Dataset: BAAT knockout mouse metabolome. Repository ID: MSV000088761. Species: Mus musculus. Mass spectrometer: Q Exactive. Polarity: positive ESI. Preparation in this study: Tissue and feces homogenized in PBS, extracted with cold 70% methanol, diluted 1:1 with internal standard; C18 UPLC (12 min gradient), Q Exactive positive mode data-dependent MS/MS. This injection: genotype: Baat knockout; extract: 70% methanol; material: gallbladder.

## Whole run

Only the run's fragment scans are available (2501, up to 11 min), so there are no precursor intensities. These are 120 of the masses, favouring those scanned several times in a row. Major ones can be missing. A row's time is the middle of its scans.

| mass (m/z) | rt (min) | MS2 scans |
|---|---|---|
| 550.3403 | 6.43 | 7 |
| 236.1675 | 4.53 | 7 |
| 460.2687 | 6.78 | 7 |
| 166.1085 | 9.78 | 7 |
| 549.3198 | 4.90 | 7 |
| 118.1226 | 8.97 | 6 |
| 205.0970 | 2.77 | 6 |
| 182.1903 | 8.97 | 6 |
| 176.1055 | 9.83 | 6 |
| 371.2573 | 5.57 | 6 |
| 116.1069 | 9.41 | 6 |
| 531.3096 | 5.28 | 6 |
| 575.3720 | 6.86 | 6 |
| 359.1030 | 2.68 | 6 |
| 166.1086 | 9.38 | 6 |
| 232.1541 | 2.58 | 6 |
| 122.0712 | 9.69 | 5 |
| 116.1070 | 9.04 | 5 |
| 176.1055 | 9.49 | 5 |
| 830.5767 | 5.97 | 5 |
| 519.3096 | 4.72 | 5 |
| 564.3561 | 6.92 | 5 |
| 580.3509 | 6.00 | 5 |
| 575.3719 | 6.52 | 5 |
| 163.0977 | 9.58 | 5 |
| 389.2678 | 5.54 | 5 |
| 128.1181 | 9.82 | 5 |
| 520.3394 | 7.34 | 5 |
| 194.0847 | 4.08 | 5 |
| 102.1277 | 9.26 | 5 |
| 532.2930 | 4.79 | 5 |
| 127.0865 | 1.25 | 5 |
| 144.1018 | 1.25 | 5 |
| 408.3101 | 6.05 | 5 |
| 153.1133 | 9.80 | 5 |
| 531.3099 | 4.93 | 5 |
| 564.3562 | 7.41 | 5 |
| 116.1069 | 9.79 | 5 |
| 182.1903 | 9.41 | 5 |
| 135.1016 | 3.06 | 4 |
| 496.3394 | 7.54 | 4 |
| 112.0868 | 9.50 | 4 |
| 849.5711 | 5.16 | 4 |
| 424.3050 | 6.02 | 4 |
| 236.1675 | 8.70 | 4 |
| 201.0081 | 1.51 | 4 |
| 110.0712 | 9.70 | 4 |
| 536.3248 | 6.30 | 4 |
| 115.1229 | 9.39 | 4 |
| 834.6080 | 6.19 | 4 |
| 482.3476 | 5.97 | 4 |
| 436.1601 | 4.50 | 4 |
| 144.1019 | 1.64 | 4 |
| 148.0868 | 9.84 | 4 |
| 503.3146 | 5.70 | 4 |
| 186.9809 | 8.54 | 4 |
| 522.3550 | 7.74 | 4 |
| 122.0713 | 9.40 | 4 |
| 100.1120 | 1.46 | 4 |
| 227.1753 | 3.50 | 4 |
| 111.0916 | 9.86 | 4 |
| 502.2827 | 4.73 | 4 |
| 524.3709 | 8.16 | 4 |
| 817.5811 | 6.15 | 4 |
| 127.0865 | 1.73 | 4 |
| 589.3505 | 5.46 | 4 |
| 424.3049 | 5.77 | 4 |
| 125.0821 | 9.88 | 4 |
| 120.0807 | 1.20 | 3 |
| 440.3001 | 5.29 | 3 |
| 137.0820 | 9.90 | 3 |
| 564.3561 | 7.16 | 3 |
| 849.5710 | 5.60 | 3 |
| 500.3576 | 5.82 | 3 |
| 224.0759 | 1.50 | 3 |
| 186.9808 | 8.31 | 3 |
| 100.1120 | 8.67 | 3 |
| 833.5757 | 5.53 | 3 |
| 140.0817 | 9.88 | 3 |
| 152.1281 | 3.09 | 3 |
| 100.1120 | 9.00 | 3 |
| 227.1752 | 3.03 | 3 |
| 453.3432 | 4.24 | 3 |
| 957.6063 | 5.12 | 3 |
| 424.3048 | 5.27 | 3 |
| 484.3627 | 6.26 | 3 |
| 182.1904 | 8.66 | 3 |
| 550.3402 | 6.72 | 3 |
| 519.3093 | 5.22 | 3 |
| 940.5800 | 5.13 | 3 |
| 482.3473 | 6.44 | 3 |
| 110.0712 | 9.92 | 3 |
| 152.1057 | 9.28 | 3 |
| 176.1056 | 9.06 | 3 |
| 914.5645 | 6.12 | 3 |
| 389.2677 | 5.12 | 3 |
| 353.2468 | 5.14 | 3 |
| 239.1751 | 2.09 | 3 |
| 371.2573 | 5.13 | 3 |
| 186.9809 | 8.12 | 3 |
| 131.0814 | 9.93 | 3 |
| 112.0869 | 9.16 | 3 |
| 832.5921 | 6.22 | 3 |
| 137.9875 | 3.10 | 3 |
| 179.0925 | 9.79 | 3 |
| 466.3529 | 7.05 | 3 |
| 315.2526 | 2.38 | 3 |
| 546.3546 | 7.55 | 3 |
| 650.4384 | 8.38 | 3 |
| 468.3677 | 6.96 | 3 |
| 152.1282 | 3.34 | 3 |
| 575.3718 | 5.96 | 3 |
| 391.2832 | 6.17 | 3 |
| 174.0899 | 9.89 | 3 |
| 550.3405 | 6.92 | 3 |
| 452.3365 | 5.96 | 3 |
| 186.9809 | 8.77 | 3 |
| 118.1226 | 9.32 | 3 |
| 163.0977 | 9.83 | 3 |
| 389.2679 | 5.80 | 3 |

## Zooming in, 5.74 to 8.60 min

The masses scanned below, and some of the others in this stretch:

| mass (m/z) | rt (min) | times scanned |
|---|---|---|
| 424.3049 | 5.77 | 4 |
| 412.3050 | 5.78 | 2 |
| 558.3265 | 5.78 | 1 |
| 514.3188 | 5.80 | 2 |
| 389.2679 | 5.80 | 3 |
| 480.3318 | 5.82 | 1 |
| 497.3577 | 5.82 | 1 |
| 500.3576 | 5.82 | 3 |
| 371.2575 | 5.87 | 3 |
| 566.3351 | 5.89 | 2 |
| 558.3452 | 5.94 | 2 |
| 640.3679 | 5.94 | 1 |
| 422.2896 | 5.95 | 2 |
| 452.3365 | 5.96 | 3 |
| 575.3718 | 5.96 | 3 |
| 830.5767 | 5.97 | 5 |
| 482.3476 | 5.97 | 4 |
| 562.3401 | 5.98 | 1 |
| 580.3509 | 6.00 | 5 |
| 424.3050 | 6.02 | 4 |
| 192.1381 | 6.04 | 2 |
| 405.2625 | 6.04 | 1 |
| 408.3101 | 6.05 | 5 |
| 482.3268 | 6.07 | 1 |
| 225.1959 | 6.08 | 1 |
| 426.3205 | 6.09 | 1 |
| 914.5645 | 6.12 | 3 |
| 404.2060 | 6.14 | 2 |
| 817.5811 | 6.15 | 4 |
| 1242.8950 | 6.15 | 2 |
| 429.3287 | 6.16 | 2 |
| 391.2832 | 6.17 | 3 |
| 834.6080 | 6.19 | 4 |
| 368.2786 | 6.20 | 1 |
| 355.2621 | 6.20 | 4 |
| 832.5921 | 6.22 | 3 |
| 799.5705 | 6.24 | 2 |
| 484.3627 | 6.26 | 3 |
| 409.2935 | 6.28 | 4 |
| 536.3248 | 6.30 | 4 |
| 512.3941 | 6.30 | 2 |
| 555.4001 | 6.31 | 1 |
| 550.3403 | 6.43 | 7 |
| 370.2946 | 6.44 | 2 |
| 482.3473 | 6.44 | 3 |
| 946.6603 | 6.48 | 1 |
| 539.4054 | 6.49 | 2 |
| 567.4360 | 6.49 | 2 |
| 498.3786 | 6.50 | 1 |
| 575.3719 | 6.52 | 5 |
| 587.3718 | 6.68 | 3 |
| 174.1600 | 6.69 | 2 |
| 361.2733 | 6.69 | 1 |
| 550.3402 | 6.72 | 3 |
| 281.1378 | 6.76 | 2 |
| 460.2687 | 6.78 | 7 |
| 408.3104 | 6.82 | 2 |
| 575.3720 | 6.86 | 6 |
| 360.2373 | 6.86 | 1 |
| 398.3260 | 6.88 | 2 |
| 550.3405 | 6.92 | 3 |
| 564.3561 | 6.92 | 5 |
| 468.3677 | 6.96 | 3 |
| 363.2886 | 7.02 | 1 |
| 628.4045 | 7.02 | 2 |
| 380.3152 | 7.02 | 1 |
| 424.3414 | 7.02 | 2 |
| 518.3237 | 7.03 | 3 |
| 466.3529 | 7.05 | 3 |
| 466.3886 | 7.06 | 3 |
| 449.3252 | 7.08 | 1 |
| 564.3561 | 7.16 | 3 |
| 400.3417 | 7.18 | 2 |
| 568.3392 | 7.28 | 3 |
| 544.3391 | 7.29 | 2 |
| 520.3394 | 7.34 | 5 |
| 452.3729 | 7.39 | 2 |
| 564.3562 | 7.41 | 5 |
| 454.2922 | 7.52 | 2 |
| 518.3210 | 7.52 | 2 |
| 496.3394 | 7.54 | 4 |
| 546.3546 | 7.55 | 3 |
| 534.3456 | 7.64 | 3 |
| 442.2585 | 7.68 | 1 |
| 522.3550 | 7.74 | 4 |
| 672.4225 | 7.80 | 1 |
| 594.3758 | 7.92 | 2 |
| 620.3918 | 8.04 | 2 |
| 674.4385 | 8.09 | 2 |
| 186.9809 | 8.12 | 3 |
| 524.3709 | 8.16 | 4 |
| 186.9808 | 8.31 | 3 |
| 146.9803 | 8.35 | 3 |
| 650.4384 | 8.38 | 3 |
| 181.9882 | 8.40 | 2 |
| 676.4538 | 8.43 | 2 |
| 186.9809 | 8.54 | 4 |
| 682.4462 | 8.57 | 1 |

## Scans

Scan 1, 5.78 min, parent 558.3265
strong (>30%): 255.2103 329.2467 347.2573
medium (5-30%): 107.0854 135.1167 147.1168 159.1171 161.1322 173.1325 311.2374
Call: Likely formula C28H44O10 ([M+NH4]+, ion C28H48NO10+). Likely class: Steroids and steroid derivatives.
Peaks: m/z 107.0854 C8H11+; m/z 135.1167 C10H15+; m/z 147.1168 C11H15+; m/z 159.1171 C12H15+; m/z 161.1322 C12H17+; m/z 173.1325 C13H17+; m/z 255.2103 C19H27+; m/z 329.2467 C22H33O2+; m/z 347.2573 C22H35O3+

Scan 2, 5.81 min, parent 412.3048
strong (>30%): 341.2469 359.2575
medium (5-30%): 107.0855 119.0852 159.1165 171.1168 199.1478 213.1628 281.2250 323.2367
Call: Ion formula C23H42NO5+; adduct and structure open. Likely class: Steroids and steroid derivatives.
Peaks: m/z 107.0855 C8H11+; m/z 119.0852 C9H11+; m/z 159.1165 C12H15+; m/z 171.1168 C13H15+; m/z 199.1478 C15H19+; m/z 213.1628 C16H21+; m/z 323.2367 C23H31O+; m/z 341.2469 C23H33O2+; m/z 359.2575 C23H35O3+ loss of 2 H2O + NH3

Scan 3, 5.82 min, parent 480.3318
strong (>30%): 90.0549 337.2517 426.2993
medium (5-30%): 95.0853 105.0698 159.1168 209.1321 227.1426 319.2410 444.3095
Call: Ion formula C27H46NO6+; adduct and structure open. Likely class: Steroids and steroid derivatives.
Peaks: m/z 90.0549 C3H8NO2+; m/z 95.0853 C7H11+; m/z 105.0698 C8H9+; m/z 159.1168 C12H15+; m/z 209.1321 C16H17+; m/z 227.1426 C16H19O+; m/z 319.2410 C24H31+; m/z 337.2517 C24H33O+; m/z 426.2993 C27H40NO3+ loss of 3 H2O; m/z 444.3095 C27H42NO4+ loss of 2 H2O

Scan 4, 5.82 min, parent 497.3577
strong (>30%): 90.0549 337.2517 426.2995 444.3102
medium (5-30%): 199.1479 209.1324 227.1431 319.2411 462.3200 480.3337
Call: Tentatively CC(CCC(=O)NCCC(=O)O)C1CCC2C3C(O)CC4CC(O)CCC4(C)C3CC(O)C12C or a related isomer (C27H45NO6, [M+NH4]+).
Peaks: m/z 90.0549 C3H8NO2+; m/z 199.1479 C15H19+; m/z 209.1324 C16H17+; m/z 227.1431 C16H19O+; m/z 319.2411 C24H31+; m/z 337.2517 C24H33O+; m/z 426.2995 C27H40NO3+; m/z 444.3102 C27H42NO4+ loss of 2 H2O + NH3; m/z 462.3200 C27H44NO5+ loss of H2O + NH3

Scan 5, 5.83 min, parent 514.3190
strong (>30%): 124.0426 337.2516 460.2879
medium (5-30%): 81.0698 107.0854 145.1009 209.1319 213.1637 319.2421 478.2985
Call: Likely formula C27H47NO6S ([M+H]+, ion C27H48NO6S+). Likely class: Steroids and steroid derivatives.
Structure candidates for C27H47NO6S [M+H]+, most likely first: CC(CCC(=O)NCCS(C)(=O)=O)C1CCC2C3C(O)CC4CC(O)CCC4(C)C3CC(O)C12C: 45%; CC(CCC(=O)NCCS(C)(=O)=O)C1CCC2C3C(O)C(O)C4CC(O)CCC4(C)C3CCC12C (in silico): 4%; something else: 51%
Peaks: m/z 81.0698 C6H9+; m/z 107.0854 C8H11+; m/z 124.0426 C3H10NO2S+; m/z 145.1009 C11H13+; m/z 209.1319 C16H17+; m/z 213.1637 C16H21+; m/z 319.2421 C24H31+; m/z 337.2516 C24H33O+; m/z 460.2879 C27H42NO3S+ loss of 3 H2O; m/z 478.2985 C27H44NO4S+ loss of 2 H2O

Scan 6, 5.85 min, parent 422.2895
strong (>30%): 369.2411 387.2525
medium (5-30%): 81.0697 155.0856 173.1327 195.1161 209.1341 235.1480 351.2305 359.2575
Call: Ion formula C24H40NO5+; adduct and structure open. Likely class: Steroids and steroid derivatives.
Peaks: m/z 81.0697 C6H9+; m/z 155.0856 C12H11+; m/z 173.1327 C13H17+; m/z 195.1161 C15H15+; m/z 351.2305 C24H31O2+; m/z 359.2575 C23H35O3+ loss of CH5NO2; m/z 369.2411 C24H33O3+ loss of 2 H2O + NH3; m/z 387.2525 C24H35O4+ loss of H2O + NH3

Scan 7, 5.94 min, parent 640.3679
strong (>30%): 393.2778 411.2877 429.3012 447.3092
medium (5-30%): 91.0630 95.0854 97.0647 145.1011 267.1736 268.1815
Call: Ion formula C33H54NO11+; adduct and structure open. Likely class: Steroids and steroid derivatives.
Peaks: m/z 95.0854 C7H11+; m/z 97.0647 C6H9O+; m/z 145.1011 C11H13+; m/z 267.1736 C19H23O+; m/z 268.1815 C19H24O+•; m/z 411.2877 C27H39O3+; m/z 429.3012 C30H39NO+•; m/z 447.3092 C27H43O5+ loss of C6H11NO6

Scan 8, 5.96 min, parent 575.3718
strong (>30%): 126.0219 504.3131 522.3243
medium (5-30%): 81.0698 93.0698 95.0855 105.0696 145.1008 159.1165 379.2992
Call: Tentatively CC(CCCC(C)C1CCC2C3C(O)CC4CC(O)CCC4(C)C3CC(O)C12C)C(=O)NCCS(=O)(=O)O or a related isomer (C29H51NO7S, [M+NH4]+). Likely class: Steroids and steroid derivatives.
Structure candidates for C29H51NO7S [M+NH4]+, most likely first: CC(CCCC(C)C1CCC2C3C(O)CC4CC(O)CCC4(C)C3CC(O)C12C)C(=O)NCCS(=O)(=O)O: 27%; CC(CCCC(C)C1CCC2C3C(O)CC4CC(O)CC(O)C4(C)C3CCC12C)C(=O)NCCS(=O)(=O)O: 3%; something else: 70%
Peaks: m/z 81.0698 C6H9+; m/z 93.0698 C7H9+; m/z 95.0855 C7H11+; m/z 105.0696 C8H9+; m/z 126.0219 C2H8NO3S+; m/z 145.1008 C11H13+; m/z 159.1165 C12H15+; m/z 504.3131 C29H46NO4S+; m/z 522.3243 C29H48NO5S+ loss of 2 H2O + NH3

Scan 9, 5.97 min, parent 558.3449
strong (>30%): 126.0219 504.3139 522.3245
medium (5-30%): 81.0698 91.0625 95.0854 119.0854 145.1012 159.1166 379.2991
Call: Appears at about the same time as scan 8, and the two masses fit one molecule, C29H51NO7S, as [M+NH4]+ there and [M+H]+ here. Tentatively CC(CCCC(C)C1CCC2C3C(O)CC4CC(O)CCC4(C)C3CC(O)C12C)C(=O)NCCS(=O)(=O)O or a related isomer (C29H51NO7S, [M+H]+). Likely class: Steroids and steroid derivatives.
Structure candidates for C29H51NO7S [M+H]+, most likely first: CC(CCCC(C)C1CCC2C3C(O)CC4CC(O)CCC4(C)C3CC(O)C12C)C(=O)NCCS(=O)(=O)O: 6%; CC(CCCC(C)C1CCC2C3C(O)CC4CC(O)CC(O)C4(C)C3CCC12C)C(=O)NCCS(=O)(=O)O: 6%; something else: 88%
Peaks: m/z 81.0698 C6H9+; m/z 95.0854 C7H11+; m/z 119.0854 C9H11+; m/z 126.0219 C2H8NO3S+; m/z 145.1012 C11H13+; m/z 159.1166 C12H15+; m/z 379.2991 C27H39O+; m/z 504.3139 C29H46NO4S+ loss of 3 H2O; m/z 522.3245 C29H48NO5S+ loss of 2 H2O

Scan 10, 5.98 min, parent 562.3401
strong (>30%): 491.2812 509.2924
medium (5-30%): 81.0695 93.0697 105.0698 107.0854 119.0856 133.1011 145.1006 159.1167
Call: Likely formula C28H48O8S ([M+NH4]+, ion C28H52NO8S+). Likely class: Steroids and steroid derivatives.
Peaks: m/z 81.0695 C6H9+; m/z 93.0697 C7H9+; m/z 105.0698 C8H9+; m/z 107.0854 C8H11+; m/z 119.0856 C9H11+; m/z 133.1011 C10H13+; m/z 145.1006 C11H13+; m/z 159.1167 C12H15+; m/z 491.2812 C28H43O5S+; m/z 509.2924 C28H45O6S+ loss of 2 H2O + NH3

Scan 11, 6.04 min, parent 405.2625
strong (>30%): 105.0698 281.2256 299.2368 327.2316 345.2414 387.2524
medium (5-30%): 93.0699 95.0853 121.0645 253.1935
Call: Ion formula C24H37O5+; adduct and structure open. Likely class: Steroids and steroid derivatives.
Peaks: m/z 93.0699 C7H9+; m/z 95.0853 C7H11+; m/z 105.0698 C8H9+; m/z 121.0645 C8H9O+; m/z 281.2256 C21H29+ loss of C3H8O5; m/z 299.2368 C21H31O+ loss of C3H6O4; m/z 327.2316 C22H31O2+ loss of C2H6O3; m/z 345.2414 C22H33O3+ loss of C2H4O2; m/z 387.2524 C24H35O4+ loss of H2O

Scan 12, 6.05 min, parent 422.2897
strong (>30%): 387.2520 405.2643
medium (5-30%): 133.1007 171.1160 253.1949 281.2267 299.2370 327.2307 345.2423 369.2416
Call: Likely formula C24H36O5 ([M+NH4]+, ion C24H40NO5+). Likely class: Steroids and steroid derivatives.
Peaks: m/z 133.1007 C10H13+; m/z 171.1160 C13H15+; m/z 281.2267 C21H29+; m/z 299.2370 C21H31O+ loss of C3H9NO4; m/z 327.2307 C22H31O2+; m/z 345.2423 C22H33O3+ loss of C2H7NO2; m/z 369.2416 C24H33O3+ loss of 2 H2O + NH3; m/z 387.2520 C24H35O4+ loss of H2O + NH3; m/z 405.2643 C24H37O5+ loss of NH3

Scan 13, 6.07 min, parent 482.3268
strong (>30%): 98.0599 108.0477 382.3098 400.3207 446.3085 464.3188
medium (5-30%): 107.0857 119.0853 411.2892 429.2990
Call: Ion formula C27H48NO4S+; adduct and structure open. Likely class: Steroids and steroid derivatives.
Peaks: m/z 98.0599 C5H8NO+; m/z 107.0857 C8H11+; m/z 108.0477 C3H10NOS+; m/z 119.0853 C9H11+; m/z 382.3098 C26H40NO+; m/z 400.3207 C26H42NO2+; m/z 446.3085 C27H44NO2S+ loss of 2 H2O; m/z 464.3188 C27H46NO3S+ loss of H2O

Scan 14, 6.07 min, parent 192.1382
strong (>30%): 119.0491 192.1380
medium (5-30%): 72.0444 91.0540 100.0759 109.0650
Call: Putatively DEET (C12H17NO, [M+H]+): CCN(CC)C(=O)c1cccc(C)c1. Belongs to Benzenoids / Benzene and substituted derivatives.
Peaks: m/z 72.0444 C3H6NO+ loss of C9H12; m/z 91.0540 C7H7+ loss of C5H11NO; m/z 100.0759 C5H10NO+ loss of C7H8; m/z 109.0650 C7H9O+ loss of C5H9N; m/z 119.0491 C8H7O+ loss of C4H11N; m/z 192.1380 precursor

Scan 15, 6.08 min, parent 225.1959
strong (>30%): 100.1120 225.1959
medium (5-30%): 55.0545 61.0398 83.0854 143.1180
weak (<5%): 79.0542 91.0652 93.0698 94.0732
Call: Level 2: Dicyclohexylurea | C13H24N2O | [M+H]+ | O=C(NC1CCCCC1)NC1CCCCC1. Class: Organic acids and derivatives > Organic carbonic acids and derivatives.
Peaks: m/z 55.0545 C4H7+ loss of C9H18N2O; m/z 83.0854 C6H11+ loss of C7H14N2O; m/z 100.1120 C6H14N+ loss of C7H11NO; m/z 143.1180 C7H15N2O+ loss of C6H10; m/z 225.1959 precursor

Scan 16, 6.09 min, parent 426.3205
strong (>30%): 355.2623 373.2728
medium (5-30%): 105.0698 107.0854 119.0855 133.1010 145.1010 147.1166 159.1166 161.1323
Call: [M+NH4]+ of cholic acid (C24H40O5); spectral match. CC(CCC(=O)O)C1CCC2C3C(O)CC4CC(O)CCC4(C)C3CC(O)C12C. Belongs to Lipids and lipid-like molecules / Steroids and steroid derivatives.
Peaks: m/z 105.0698 C8H9+; m/z 107.0854 C8H11+; m/z 119.0855 C9H11+; m/z 133.1010 C10H13+; m/z 145.1010 C11H13+; m/z 147.1166 C11H15+; m/z 159.1166 C12H15+; m/z 161.1323 C12H17+; m/z 355.2623 C24H35O2+; m/z 373.2728 C24H37O3+ loss of 2 H2O + NH3

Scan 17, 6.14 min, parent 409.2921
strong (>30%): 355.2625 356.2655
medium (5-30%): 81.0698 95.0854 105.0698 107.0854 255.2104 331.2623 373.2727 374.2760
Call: Likely formula C24H40O5 ([M+H]+, ion C24H41O5+). Likely class: Steroids and steroid derivatives.
Peaks: m/z 81.0698 C6H9+; m/z 95.0854 C7H11+; m/z 105.0698 C8H9+; m/z 107.0854 C8H11+; m/z 331.2623 C22H35O2+ loss of C2H6O3; m/z 355.2625 C24H35O2+ loss of 3 H2O; m/z 373.2727 C24H37O3+ loss of 2 H2O

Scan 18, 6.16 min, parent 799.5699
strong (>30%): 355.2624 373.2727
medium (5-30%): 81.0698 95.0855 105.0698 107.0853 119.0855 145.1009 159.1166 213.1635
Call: Ion formula C48H79O9+; adduct and structure open. Another ion of the same compound would help confirm this.
Peaks: m/z 81.0698 C6H9+; m/z 95.0855 C7H11+; m/z 105.0698 C8H9+; m/z 107.0853 C8H11+; m/z 119.0855 C9H11+; m/z 145.1009 C11H13+; m/z 159.1166 C12H15+; m/z 213.1635 C16H21+; m/z 355.2624 C24H35O2+; m/z 373.2727 C24H37O3+

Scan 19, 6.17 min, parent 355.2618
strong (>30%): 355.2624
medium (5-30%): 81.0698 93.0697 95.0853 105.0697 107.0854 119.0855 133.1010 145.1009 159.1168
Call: Ion formula C24H35O2+; adduct and structure open. Possibly formed in the source.
Peaks: m/z 81.0698 C6H9+; m/z 93.0697 C7H9+; m/z 95.0853 C7H11+; m/z 105.0697 C8H9+; m/z 107.0854 C8H11+; m/z 119.0855 C9H11+; m/z 133.1010 C10H13+; m/z 145.1009 C11H13+; m/z 159.1168 C12H15+ loss of C12H20O2; m/z 355.2624 precursor

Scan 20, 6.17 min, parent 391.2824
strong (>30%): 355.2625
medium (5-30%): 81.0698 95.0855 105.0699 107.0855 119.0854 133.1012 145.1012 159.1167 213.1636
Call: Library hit: cholic acid; C24H40O5; [M+H-H2O]+; CC(CCC(=O)O)C1CCC2C3C(O)CC4CC(O)CCC4(C)C3CC(O)C12C. Class: Lipids and lipid-like molecules / Steroids and steroid derivatives.
Peaks: m/z 81.0698 C6H9+; m/z 95.0855 C7H11+; m/z 105.0699 C8H9+; m/z 107.0855 C8H11+; m/z 119.0854 C9H11+; m/z 133.1012 C10H13+; m/z 145.1012 C11H13+; m/z 159.1167 C12H15+; m/z 213.1636 C16H21+ loss of C8H18O4; m/z 355.2625 C24H35O2+ loss of 2 H2O

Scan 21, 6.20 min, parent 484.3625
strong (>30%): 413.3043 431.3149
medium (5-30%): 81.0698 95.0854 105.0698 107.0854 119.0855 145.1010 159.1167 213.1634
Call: Ion formula C27H50NO6+; adduct and structure open. Likely class: Steroids and steroid derivatives.
Peaks: m/z 81.0698 C6H9+; m/z 95.0854 C7H11+; m/z 105.0698 C8H9+; m/z 107.0854 C8H11+; m/z 119.0855 C9H11+; m/z 145.1010 C11H13+; m/z 159.1167 C12H15+; m/z 213.1634 C16H21+; m/z 413.3043 C27H41O3+; m/z 431.3149 C27H43O4+ loss of 2 H2O + NH3

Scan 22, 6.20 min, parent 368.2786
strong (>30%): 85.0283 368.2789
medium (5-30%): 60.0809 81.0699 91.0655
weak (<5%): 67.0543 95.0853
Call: Ion formula C21H38NO4+; adduct and structure open.
Peaks: m/z 60.0809 C3H10N+; m/z 67.0543 C5H7+; m/z 81.0699 C6H9+; m/z 85.0283 C4H5O2+; m/z 95.0853 C7H11+; m/z 368.2789 precursor

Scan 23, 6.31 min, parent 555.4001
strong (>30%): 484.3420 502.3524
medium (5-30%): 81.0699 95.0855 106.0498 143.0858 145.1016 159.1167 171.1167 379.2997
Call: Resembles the [M+NH4]+ spectrum of trihydroxycholestanoic acid (CC(CCCC(C)C1CCC2C3C(O)CC4CC(O)CCC4(C)C3CC(O)C12C)C(=O)O, m/z 468.3684); the precursor differs by +C3H5NO2. 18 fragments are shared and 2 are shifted. That gives C30H51NO7 ([M+NH4]+). The scaffold is a hypothesis.
Peaks: m/z 81.0699 C6H9+; m/z 95.0855 C7H11+; m/z 145.1016 C11H13+; m/z 159.1167 C12H15+; m/z 171.1167 C13H15+; m/z 379.2997 C27H39O+; m/z 484.3420 C30H46NO4+; m/z 502.3524 C30H48NO5+ loss of 2 H2O + NH3

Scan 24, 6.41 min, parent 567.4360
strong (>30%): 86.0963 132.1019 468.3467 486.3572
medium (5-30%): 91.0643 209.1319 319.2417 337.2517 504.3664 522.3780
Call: Likely formula C32H55NO6 ([M+NH4]+, ion C32H59N2O6+). Likely class: Steroids and steroid derivatives.
Peaks: m/z 86.0963 C5H12N+; m/z 132.1019 C6H14NO2+; m/z 209.1319 C16H17+; m/z 468.3467 C30H46NO3+; m/z 486.3572 C30H48NO4+; m/z 504.3664 C30H50NO5+; m/z 522.3780 C30H52NO6+ loss of C2H7N

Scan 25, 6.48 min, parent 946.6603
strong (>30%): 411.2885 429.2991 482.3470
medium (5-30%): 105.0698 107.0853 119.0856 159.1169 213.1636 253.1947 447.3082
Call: Likely formula C27H44O6 ([2M+NH4]+, ion C54H92NO12+). Another ion of the same compound would help confirm this.
Peaks: m/z 105.0698 C8H9+; m/z 107.0853 C8H11+; m/z 119.0856 C9H11+; m/z 159.1169 C12H15+; m/z 213.1636 C16H21+; m/z 253.1947 C19H25+; m/z 411.2885 C27H39O3+; m/z 429.2991 C27H41O4+; m/z 482.3470 C27H48NO6+

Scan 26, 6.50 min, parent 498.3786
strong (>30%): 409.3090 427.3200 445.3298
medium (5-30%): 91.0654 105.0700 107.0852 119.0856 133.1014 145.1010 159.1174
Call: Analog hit: trihydroxycholestanoic acid | CC(CCCC(C)C1CCC2C3C(O)CC4CC(O)CCC4(C)C3CC(O)C12C)C(=O)O | [M+NH4]+ | delta +30.0106 | +CH2O. 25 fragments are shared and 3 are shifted. So [M+NH4]+ of C28H48O6. The link is tentative.
Peaks: m/z 105.0700 C8H9+; m/z 107.0852 C8H11+; m/z 119.0856 C9H11+; m/z 133.1014 C10H13+; m/z 145.1010 C11H13+; m/z 159.1174 C12H15+; m/z 409.3090 C28H41O2+; m/z 427.3200 C28H43O3+; m/z 445.3298 C28H45O4+ loss of 2 H2O + NH3

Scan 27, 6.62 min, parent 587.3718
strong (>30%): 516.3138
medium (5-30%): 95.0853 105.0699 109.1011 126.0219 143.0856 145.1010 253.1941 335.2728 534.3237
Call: Likely formula C30H51NO7S ([M+NH4]+, ion C30H55N2O7S+). Likely class: Steroids and steroid derivatives.
Peaks: m/z 95.0853 C7H11+; m/z 105.0699 C8H9+; m/z 109.1011 C8H13+; m/z 126.0219 C2H8NO3S+; m/z 143.0856 C11H11+; m/z 145.1010 C11H13+; m/z 253.1941 C19H25+; m/z 335.2728 C17H39N2O2S+; m/z 516.3138 C30H46NO4S+; m/z 534.3237 C30H48NO5S+ loss of 2 H2O + NH3

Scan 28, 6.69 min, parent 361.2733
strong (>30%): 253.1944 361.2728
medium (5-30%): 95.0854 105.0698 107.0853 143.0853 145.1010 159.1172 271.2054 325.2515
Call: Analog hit: Dihydrotestosterone | CC12CCC3C(CCC4CC(=O)CCC43C)C1CCC2O | [M+H]+ | delta +70.0419 | +C4H6O. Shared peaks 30, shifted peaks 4. Formula C23H36O3, [M+H]+. The formula is firmer than the structure.
Peaks: m/z 95.0854 C7H11+; m/z 105.0698 C8H9+; m/z 107.0853 C8H11+; m/z 143.0853 C11H11+; m/z 145.1010 C11H13+; m/z 159.1172 C12H15+; m/z 271.2054 C19H27O+ loss of C4H10O2; m/z 325.2515 C23H33O+ loss of 2 H2O; m/z 361.2728 precursor

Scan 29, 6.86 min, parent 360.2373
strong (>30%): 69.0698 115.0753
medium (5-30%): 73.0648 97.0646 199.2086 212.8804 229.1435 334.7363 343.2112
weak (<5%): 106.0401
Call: Ion formula probably C18H34NO6+.
Peaks: m/z 69.0698 C5H9+; m/z 73.0648 C4H9O+; m/z 97.0646 C6H9O+; m/z 115.0753 C6H11O2+; m/z 229.1435 C12H21O4+ loss of C6H13NO2; m/z 343.2112 C18H31O6+ loss of NH3

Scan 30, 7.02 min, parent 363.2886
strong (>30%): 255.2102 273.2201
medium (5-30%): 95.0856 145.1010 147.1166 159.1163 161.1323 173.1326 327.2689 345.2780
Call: Ion formula probably C23H39O3+. Likely class: Steroids and steroid derivatives.
Peaks: m/z 95.0856 C7H11+; m/z 145.1010 C11H13+; m/z 147.1166 C11H15+; m/z 159.1163 C12H15+; m/z 161.1323 C12H17+; m/z 173.1326 C13H17+ loss of C10H22O3; m/z 273.2201 C19H29O+ loss of C4H10O2; m/z 327.2689 C23H35O+ loss of 2 H2O; m/z 345.2780 C23H37O2+ loss of H2O

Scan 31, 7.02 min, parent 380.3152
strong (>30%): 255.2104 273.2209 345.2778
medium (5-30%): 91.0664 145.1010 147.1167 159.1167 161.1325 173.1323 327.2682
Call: Likely formula C23H38O3 ([M+NH4]+, ion C23H42NO3+).
Peaks: m/z 145.1010 C11H13+; m/z 147.1167 C11H15+; m/z 159.1167 C12H15+; m/z 161.1325 C12H17+; m/z 173.1323 C13H17+; m/z 327.2682 C23H35O+ loss of 2 H2O + NH3; m/z 345.2778 C23H37O2+ loss of H2O + NH3

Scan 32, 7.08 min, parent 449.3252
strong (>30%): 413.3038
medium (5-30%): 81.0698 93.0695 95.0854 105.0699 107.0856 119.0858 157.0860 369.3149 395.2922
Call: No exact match. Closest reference: Glycoursodeoxycholic acid, CC(CCC(=O)NCC(=O)O)C1CCC2C3C(O)CC4CC(O)CCC4(C)C3CCC12C ([M+H]+ 450.3214), shifted by -0.9952 (+CH -N). (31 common, 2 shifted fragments) Likely C27H44O5, observed as [M+H]+. The scaffold is a hypothesis.
Peaks: m/z 81.0698 C6H9+; m/z 93.0695 C7H9+; m/z 95.0854 C7H11+; m/z 105.0699 C8H9+; m/z 107.0856 C8H11+; m/z 119.0858 C9H11+; m/z 157.0860 C8H13O3+; m/z 413.3038 C27H41O3+ loss of 2 H2O

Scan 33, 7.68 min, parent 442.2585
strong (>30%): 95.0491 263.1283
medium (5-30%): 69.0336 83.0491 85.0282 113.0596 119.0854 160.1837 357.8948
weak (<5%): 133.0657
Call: Ion formula probably C26H36NO5+. Another ion of the same compound would help confirm this.
Peaks: m/z 69.0336 C4H5O+; m/z 83.0491 C5H7O+; m/z 85.0282 C4H5O2+; m/z 95.0491 C6H7O+; m/z 113.0596 C6H9O2+; m/z 119.0854 C9H11+; m/z 263.1283 C15H19O4+ loss of C11H17NO

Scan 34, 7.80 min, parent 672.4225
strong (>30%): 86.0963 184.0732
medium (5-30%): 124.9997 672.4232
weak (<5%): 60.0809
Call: Ion formula C35H63NO9P+; adduct and structure open. Likely class: Glycerophospholipids.
Peaks: m/z 60.0809 C3H10N+; m/z 86.0963 C5H12N+; m/z 124.9997 C2H6O4P+; m/z 184.0732 C5H15NO4P+; m/z 672.4232 precursor

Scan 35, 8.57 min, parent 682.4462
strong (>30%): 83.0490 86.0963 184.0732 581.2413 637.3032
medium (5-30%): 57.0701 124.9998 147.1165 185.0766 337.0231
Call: Precursor ion composition C37H65NO8P+; no structure assigned.
Peaks: m/z 57.0701 C4H9+; m/z 83.0490 C5H7O+; m/z 86.0963 C5H12N+; m/z 124.9998 C2H6O4P+; m/z 147.1165 C11H15+; m/z 184.0732 C5H15NO4P+

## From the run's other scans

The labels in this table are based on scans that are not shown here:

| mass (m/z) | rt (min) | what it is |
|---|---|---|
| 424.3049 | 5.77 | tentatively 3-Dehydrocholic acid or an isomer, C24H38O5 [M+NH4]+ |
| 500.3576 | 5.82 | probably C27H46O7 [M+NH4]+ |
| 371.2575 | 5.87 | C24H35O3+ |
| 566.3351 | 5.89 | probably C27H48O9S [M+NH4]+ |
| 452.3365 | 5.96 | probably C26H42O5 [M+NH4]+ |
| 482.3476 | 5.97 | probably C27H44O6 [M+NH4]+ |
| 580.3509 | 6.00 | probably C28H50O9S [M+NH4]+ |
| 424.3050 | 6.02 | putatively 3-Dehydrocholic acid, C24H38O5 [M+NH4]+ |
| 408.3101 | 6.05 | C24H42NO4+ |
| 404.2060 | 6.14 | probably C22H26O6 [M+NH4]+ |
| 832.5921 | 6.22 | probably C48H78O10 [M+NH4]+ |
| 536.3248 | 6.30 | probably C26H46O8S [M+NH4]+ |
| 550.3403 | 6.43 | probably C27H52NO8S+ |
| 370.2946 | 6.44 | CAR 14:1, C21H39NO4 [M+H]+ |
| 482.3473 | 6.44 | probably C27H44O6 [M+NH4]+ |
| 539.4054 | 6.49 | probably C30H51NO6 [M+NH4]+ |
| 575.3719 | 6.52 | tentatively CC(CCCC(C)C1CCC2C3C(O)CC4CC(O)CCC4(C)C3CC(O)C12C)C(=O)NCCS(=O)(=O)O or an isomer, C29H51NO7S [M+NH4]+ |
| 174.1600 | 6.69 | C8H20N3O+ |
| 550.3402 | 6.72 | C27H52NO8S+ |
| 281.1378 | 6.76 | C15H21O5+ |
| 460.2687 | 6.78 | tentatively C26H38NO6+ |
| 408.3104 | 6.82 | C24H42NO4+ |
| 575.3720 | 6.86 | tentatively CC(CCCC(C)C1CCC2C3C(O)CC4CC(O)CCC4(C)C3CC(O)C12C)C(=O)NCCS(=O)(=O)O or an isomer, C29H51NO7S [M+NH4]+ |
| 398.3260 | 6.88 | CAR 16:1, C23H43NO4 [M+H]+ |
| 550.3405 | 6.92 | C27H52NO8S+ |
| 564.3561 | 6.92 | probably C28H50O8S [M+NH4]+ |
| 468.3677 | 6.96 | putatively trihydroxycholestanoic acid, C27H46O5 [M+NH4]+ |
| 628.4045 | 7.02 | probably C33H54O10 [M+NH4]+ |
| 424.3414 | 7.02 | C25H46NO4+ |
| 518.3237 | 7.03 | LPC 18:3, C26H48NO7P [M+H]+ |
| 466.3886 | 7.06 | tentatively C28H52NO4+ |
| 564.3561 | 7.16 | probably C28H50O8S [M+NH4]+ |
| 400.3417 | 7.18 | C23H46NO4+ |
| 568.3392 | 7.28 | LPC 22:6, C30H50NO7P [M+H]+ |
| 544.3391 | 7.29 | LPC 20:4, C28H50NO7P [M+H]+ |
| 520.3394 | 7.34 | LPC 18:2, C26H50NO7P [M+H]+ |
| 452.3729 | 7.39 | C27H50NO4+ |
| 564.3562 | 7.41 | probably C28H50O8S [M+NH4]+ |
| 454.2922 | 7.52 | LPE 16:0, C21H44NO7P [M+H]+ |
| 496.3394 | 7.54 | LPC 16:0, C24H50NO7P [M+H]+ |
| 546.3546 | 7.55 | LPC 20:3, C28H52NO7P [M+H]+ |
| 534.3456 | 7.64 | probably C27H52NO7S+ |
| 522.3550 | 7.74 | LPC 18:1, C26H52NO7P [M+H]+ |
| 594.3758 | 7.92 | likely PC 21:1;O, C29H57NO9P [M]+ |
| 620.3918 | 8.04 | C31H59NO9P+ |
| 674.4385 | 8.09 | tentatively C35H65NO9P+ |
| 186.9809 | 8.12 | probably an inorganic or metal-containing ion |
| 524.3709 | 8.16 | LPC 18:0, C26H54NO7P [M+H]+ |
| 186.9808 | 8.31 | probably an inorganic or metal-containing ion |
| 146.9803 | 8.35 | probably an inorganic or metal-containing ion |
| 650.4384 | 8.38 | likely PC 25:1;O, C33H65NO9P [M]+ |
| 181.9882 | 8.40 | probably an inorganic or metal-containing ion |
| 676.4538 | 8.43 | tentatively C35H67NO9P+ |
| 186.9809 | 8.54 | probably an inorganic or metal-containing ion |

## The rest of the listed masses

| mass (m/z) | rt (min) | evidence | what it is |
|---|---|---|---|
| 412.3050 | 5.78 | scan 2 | C23H42NO5+ |
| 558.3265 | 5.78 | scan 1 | probably C28H44O10 [M+NH4]+ |
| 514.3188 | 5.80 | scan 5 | probably C27H47NO6S [M+H]+ |
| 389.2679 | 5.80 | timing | probably [M+H-H2O]+ of the molecule that gives 424.3049 (tentatively 3-Dehydrocholic acid or an isomer) |
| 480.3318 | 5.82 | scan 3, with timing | probably [M+H]+ of the molecule that gives 497.3577 (C27H45NO6) |
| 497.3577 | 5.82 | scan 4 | tentatively CC(CCC(=O)NCCC(=O)O)C1CCC2C3C(O)CC4CC(O)CCC4(C)C3CC(O)C12C or an isomer, C27H45NO6 [M+NH4]+ |
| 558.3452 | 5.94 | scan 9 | tentatively CC(CCCC(C)C1CCC2C3C(O)CC4CC(O)CCC4(C)C3CC(O)C12C)C(=O)NCCS(=O)(=O)O or an isomer, C29H51NO7S [M+H]+ |
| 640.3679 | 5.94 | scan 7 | C33H54NO11+ |
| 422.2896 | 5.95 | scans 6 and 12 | probably C24H36O5 [M+NH4]+ |
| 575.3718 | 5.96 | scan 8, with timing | probably [M+NH4]+ of the molecule that gives 558.3452 (C29H51NO7S) |
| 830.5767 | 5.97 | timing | probably [2M+NH4]+ of the molecule that gives 424.3050 (putatively 3-Dehydrocholic acid) |
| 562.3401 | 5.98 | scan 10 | probably C28H48O8S [M+NH4]+ |
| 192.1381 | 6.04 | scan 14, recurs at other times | putatively DEET, C12H17NO [M+H]+ (perhaps background, or a peak's tail) |
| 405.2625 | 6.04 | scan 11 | C24H37O5+ |
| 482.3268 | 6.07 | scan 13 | C27H48NO4S+ |
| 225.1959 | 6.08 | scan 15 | putatively Dicyclohexylurea, C13H24N2O [M+H]+, usually a lab contaminant |
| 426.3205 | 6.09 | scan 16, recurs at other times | putatively cholic acid, C24H40O5 [M+NH4]+ (perhaps background, or a peak's tail) |
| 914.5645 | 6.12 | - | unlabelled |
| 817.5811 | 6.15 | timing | probably [2M+H]+ of the molecule that gives 391.2832 (putatively cholic acid) |
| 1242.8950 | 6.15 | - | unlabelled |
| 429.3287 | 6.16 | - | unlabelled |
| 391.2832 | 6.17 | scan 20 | putatively cholic acid, C24H40O5 [M+H-H2O]+ |
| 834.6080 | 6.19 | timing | probably [2M+NH4]+ of the molecule that gives 391.2832 (putatively cholic acid) |
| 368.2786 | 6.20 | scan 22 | C21H38NO4+ |
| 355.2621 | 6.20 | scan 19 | C24H35O2+ |
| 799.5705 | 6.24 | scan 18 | probably C48H79O9+ |
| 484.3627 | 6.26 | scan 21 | C27H50NO6+ |
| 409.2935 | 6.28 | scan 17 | probably C24H40O5 [M+H]+ |
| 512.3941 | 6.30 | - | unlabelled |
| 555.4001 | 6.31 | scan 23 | probably C30H51NO7 [M+NH4]+ |
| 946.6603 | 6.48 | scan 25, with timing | probably [2M+NH4]+ of the molecule that gives 482.3473 (C27H44O6) |
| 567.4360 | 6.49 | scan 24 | probably C32H55NO6 [M+NH4]+ |
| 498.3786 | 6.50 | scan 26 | probably C28H48O6 [M+NH4]+ |
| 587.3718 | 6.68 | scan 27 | probably C30H51NO7S [M+NH4]+ |
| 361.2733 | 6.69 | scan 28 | probably C23H36O3 [M+H]+ |
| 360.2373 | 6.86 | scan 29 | tentatively C18H34NO6+ |
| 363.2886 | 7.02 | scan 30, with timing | probably [M+H]+ of the molecule that gives 380.3152 (C23H38O3) |
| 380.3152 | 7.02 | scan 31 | probably C23H38O3 [M+NH4]+ |
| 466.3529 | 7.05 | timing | probably [M+NH4]+ of the molecule that gives 449.3252 (C27H44O5) |
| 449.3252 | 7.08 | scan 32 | probably C27H44O5 [M+H]+ |
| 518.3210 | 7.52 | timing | probably [M+Na]+ of the molecule that gives 496.3394 (LPC 16:0) |
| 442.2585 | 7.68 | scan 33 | tentatively C26H36NO5+ |
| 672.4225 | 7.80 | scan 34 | C35H63NO9P+ |
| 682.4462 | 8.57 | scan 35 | C37H65NO8P+ |

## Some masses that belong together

- At 5.77 min, 2 masses probably come from one molecule, tentatively 3-Dehydrocholic acid or an isomer (C24H38O5): 424.3049 [M+NH4]+ and 389.2679 [M+H-H2O]+.
- At 5.82 min, 2 masses probably come from one molecule, tentatively CC(CCC(=O)NCCC(=O)O)C1CCC2C3C(O)CC4CC(O)CCC4(C)C3CC(O)C12C or an isomer (C27H45NO6): 497.3577 [M+NH4]+ and 480.3318 [M+H]+.
- At 5.94 min, 2 masses probably come from one molecule, tentatively CC(CCCC(C)C1CCC2C3C(O)CC4CC(O)CCC4(C)C3CC(O)C12C)C(=O)NCCS(=O)(=O)O or an isomer (C29H51NO7S): 558.3452 [M+H]+ and 575.3718 [M+NH4]+.
- At 6.02 min, 2 masses probably come from one molecule, putatively 3-Dehydrocholic acid (C24H38O5): 424.3050 [M+NH4]+ and 830.5767 [2M+NH4]+.
- At 6.17 min, 3 masses probably come from one molecule, putatively cholic acid (C24H40O5): 391.2832 [M+H-H2O]+, 817.5811 [2M+H]+ and 834.6080 [2M+NH4]+.
- At 6.44 min, 2 masses probably come from one molecule, C27H44O6: 482.3473 [M+NH4]+ and 946.6603 [2M+NH4]+.
- At 7.02 min, 2 masses probably come from one molecule, C23H38O3: 380.3152 [M+NH4]+ and 363.2886 [M+H]+.
- At 7.08 min, 2 masses probably come from one molecule, C27H44O5: 449.3252 [M+H]+ and 466.3529 [M+NH4]+.
- At 7.54 min, 2 masses probably come from one molecule, LPC 16:0 (C24H50NO7P): 496.3394 [M+H]+ and 518.3210 [M+Na]+.